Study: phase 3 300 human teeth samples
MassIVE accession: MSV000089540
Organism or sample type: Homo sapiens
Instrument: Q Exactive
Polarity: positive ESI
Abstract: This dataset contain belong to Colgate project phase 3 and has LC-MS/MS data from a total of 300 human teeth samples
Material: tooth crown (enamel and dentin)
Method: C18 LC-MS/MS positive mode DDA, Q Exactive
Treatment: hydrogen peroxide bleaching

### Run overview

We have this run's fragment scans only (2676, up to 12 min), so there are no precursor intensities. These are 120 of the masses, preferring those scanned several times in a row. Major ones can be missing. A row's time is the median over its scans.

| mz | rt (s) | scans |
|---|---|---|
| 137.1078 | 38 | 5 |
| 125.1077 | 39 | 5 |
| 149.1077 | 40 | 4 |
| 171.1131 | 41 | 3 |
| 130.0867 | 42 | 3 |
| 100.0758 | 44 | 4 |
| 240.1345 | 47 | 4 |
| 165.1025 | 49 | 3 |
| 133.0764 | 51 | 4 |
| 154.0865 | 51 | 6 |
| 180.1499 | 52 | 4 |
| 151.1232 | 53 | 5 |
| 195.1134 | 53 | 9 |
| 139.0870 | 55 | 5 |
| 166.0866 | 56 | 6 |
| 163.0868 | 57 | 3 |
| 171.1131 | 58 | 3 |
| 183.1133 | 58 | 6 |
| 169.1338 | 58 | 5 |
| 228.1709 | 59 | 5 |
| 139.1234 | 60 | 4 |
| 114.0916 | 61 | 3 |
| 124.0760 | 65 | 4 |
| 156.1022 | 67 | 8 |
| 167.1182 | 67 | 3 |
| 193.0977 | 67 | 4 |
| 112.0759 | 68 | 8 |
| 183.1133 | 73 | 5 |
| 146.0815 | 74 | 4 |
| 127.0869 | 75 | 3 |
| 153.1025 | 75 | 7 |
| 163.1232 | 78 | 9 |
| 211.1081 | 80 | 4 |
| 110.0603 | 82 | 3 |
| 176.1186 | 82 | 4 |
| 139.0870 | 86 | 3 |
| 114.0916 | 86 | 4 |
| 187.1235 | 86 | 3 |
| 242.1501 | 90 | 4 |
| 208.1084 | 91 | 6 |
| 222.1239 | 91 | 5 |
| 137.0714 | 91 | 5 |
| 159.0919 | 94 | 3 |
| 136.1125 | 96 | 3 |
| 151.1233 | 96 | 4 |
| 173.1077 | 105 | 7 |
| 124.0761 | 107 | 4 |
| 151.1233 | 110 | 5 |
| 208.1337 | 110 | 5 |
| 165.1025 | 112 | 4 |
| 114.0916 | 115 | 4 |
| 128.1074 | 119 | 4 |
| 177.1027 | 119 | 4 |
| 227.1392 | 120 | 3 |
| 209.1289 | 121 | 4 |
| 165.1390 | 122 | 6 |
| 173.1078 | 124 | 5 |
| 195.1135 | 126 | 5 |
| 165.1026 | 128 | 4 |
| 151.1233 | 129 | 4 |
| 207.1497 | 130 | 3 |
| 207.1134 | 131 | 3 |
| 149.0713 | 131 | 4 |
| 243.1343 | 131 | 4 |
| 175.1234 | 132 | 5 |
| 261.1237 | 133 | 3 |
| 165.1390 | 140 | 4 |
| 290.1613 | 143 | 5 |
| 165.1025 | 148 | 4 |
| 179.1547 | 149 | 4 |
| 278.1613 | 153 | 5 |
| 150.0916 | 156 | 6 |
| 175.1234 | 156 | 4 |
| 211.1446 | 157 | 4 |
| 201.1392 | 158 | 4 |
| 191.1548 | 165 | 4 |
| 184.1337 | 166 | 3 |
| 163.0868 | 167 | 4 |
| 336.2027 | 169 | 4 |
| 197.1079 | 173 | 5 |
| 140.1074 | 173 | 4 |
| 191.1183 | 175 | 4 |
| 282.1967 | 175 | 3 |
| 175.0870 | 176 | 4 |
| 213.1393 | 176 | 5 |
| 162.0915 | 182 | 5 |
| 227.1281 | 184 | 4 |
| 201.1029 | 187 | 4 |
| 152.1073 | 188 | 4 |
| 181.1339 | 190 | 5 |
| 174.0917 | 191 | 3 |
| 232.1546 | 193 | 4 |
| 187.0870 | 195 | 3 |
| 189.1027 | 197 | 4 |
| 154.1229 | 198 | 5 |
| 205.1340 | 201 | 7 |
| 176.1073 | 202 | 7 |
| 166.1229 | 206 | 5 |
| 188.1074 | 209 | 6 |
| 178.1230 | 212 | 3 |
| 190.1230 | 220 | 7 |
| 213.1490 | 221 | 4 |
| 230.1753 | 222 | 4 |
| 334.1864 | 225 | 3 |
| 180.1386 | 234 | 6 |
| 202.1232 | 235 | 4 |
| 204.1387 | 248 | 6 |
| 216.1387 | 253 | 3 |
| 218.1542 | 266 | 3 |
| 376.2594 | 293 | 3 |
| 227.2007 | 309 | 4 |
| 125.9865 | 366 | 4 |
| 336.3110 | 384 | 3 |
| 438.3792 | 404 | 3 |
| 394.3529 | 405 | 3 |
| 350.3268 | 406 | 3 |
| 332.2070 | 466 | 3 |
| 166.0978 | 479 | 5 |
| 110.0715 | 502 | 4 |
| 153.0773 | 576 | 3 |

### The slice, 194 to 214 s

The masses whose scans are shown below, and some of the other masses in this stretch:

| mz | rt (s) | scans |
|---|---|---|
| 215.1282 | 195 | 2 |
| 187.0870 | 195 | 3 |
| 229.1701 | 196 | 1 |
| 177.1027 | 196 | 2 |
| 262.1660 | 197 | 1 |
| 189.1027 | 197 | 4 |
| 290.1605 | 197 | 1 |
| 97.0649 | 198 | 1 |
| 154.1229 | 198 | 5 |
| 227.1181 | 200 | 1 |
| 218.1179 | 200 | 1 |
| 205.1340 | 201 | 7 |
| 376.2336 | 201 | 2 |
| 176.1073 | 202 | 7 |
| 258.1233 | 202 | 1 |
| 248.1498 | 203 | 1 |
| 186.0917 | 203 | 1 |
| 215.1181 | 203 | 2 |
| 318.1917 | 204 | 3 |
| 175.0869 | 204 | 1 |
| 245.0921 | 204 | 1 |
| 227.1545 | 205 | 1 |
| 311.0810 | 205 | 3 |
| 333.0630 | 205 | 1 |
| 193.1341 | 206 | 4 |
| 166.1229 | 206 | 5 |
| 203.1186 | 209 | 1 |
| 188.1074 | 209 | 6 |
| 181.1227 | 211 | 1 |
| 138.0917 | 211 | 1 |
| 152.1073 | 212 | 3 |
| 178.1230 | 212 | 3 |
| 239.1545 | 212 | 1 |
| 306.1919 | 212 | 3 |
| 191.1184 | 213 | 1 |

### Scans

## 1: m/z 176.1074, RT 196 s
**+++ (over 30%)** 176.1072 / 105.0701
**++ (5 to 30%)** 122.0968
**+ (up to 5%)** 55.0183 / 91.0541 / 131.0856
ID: Ion formula C11H14NO+; adduct and structure open. (p = 1.00)

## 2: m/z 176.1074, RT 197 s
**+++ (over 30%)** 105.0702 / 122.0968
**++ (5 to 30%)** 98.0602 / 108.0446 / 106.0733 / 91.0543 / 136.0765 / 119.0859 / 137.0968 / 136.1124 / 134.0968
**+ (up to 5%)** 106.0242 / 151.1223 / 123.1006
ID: Ion formula C11H14NO+; adduct and structure open. (p = 1.00)

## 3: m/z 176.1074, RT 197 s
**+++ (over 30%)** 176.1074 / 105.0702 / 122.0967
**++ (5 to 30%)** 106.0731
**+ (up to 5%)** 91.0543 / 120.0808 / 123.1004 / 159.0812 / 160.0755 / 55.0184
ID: Ion formula C11H14NO+; adduct and structure open. (p = 1.00)

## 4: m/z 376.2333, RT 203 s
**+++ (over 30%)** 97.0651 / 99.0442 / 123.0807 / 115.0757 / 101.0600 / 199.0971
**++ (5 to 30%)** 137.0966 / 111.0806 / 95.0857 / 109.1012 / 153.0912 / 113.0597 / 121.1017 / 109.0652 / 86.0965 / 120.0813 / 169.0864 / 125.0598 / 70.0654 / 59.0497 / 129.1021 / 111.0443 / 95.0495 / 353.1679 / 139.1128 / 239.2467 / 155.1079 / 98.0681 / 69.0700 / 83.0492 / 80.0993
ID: Ion C18H34NO7+, likely [M+NH4]+ of C18H30O7; structure open. (p = 0.91)

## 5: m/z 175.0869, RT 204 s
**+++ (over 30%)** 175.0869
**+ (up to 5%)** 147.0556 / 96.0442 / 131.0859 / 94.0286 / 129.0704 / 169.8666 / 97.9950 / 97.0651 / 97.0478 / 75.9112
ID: Ion formula C10H11N2O+; adduct and structure open. (p = 0.96).
Ranked candidates for C10H10N2O [M+H]+: 2,3-dihydro-1H-pyrazolo[1,2-a]indazol-5-one, O=c1c2ccccc2n2n1CCC2: 24% | 2,3-dihydro-1H-pyrrolo[1,2-a]benzimidazol-7-ol, Oc1ccc2nc3n(c2c1)CCC3: 4% | other: 72%

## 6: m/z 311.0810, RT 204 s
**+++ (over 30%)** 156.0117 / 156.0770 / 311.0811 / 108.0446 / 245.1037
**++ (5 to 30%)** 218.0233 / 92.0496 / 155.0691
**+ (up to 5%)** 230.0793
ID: [M+H]+ of Sulfadimethoxine (C12H14N4O4S); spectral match. COc1cc(NS(=O)(=O)c2ccc(N)cc2)nc(OC)n1

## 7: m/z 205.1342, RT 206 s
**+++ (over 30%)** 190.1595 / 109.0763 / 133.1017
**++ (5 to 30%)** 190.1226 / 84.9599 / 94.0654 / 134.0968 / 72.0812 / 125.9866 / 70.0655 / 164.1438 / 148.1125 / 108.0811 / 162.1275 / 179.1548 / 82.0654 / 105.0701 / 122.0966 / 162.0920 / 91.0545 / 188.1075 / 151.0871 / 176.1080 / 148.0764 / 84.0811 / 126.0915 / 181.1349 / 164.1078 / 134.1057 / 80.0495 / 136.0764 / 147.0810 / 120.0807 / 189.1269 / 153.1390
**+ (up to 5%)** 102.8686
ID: Tentative composition C12H17N2O+. A better scan would help confirm this. (p = 0.81)

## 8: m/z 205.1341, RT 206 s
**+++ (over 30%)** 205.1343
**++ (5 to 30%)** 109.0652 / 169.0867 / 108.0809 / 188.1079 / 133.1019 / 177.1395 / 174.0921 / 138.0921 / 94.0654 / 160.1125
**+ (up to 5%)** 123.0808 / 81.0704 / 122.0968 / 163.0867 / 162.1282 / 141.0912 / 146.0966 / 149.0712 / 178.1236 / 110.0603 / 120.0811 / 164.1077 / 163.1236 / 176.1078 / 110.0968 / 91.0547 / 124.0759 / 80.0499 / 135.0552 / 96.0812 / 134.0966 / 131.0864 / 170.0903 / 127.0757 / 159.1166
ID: Ion C12H17N2O+, likely [M+H]+ of C12H16N2O; structure open. (p = 0.87)

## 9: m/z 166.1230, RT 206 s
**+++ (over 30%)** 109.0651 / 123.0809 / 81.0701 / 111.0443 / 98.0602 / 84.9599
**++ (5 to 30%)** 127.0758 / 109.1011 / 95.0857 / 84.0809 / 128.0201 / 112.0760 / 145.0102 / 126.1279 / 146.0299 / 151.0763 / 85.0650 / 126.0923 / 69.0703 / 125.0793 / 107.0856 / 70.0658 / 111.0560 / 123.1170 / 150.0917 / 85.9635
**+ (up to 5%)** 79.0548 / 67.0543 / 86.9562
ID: Ion formula C10H16NO+; adduct and structure open. (p = 0.99)

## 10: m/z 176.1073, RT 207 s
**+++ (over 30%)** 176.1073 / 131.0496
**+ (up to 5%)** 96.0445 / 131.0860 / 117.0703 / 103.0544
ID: Ion formula C11H14NO+; adduct and structure open. (p = 1.00)

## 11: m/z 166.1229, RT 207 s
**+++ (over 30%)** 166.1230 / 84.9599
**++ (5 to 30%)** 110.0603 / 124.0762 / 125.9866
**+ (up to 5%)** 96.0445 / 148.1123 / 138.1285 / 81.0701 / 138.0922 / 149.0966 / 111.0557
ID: Tentative composition C10H16NO+.

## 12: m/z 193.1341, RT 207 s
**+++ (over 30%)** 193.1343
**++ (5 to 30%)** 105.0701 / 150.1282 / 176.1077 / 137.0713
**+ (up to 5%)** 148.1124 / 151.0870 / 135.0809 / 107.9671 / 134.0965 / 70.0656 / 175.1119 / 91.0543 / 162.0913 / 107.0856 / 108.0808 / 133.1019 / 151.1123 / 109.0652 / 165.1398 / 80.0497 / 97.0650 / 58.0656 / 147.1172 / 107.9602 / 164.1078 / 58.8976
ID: Ion formula C11H17N2O+; adduct and structure open. (p = 0.97)

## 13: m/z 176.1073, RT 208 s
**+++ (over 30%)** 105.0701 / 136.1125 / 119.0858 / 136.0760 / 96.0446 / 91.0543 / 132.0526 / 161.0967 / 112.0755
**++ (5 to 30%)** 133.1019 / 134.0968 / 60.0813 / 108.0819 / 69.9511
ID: Ion formula C11H14NO+; adduct and structure open. (p = 0.97)

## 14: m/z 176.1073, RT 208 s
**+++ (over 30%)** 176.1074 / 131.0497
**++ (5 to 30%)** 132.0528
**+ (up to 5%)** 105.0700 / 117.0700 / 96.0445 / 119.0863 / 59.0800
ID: Ion formula C11H14NO+; adduct and structure open. (p = 1.00)

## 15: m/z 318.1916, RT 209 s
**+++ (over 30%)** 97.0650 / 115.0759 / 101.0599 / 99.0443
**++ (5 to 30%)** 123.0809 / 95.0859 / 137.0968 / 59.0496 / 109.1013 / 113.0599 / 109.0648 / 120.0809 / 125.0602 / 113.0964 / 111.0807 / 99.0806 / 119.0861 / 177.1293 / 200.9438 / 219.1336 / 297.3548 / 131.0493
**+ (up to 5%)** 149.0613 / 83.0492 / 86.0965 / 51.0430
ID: Ion C15H28NO6+, likely [M+NH4]+ of C15H24O6; structure open. (p = 0.88).
Ranked candidates for C15H24O6 [M+NH4]+: CC=COC1C(C2COC(C)(C)O2)OC2OC(C)(C)OC21: 11% | other: 89%

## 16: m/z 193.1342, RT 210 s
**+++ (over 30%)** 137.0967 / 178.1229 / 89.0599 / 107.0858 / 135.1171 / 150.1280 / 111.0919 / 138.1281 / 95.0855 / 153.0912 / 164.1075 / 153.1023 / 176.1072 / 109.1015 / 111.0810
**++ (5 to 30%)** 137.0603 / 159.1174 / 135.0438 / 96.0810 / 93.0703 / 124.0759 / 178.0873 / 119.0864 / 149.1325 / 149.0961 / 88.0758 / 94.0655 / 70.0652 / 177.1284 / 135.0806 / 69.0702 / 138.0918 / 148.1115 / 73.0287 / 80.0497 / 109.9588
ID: Tentative composition C11H17N2O+. A better scan would help confirm this. (p = 0.73)

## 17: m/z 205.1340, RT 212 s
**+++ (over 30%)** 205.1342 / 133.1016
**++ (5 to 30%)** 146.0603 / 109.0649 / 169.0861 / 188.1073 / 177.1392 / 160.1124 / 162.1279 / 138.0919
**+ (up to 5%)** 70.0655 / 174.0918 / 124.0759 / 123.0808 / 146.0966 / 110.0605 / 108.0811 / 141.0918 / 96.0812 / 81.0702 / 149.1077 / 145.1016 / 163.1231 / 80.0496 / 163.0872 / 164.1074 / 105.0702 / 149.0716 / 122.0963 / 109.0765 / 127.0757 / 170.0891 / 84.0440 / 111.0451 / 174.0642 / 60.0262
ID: Ion formula C12H17N2O+; adduct and structure open. (p = 0.99)

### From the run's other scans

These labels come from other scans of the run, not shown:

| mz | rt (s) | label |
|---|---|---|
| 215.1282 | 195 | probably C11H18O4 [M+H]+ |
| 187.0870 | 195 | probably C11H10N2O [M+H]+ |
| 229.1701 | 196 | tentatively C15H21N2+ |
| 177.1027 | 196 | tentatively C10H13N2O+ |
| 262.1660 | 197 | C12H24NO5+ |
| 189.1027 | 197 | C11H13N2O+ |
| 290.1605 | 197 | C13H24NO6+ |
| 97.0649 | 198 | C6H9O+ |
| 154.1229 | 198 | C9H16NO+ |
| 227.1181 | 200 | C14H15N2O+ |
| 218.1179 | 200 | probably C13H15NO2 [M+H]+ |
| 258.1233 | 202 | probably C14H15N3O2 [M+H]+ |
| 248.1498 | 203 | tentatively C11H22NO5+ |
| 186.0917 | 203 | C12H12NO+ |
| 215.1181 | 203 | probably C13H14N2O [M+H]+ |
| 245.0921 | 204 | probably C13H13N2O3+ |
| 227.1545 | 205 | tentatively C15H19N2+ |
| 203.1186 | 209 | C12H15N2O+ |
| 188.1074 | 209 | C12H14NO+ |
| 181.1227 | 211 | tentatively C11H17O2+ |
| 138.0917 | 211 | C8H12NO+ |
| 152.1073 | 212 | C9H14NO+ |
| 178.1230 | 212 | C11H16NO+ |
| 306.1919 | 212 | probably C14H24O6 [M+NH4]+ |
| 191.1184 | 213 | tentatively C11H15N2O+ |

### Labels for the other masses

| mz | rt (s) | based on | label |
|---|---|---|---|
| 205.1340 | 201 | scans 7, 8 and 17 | probably C12H16N2O [M+H]+ |
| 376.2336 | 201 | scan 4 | probably C18H30O7 [M+NH4]+ |
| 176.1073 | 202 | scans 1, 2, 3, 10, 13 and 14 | C11H14NO+ |
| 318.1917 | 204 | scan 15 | probably C15H24O6 [M+NH4]+ |
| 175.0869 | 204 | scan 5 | C10H11N2O+ |
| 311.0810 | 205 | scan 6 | putatively Sulfadimethoxine, C12H14N4O4S [M+H]+, often an added standard |
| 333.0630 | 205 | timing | probably [M+Na]+ of the molecule that gives 311.0810 (putatively Sulfadimethoxine), often an added standard |
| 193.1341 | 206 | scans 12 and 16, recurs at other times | C11H17N2O+ (perhaps background, or a peak's tail) |
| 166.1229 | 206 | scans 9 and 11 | C10H16NO+ |
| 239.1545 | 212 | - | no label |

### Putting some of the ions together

- At 205 s, 2 masses probably come from one molecule, putatively Sulfadimethoxine (C12H14N4O4S), often an added standard: 311.0810 [M+H]+ and 333.0630 [M+Na]+.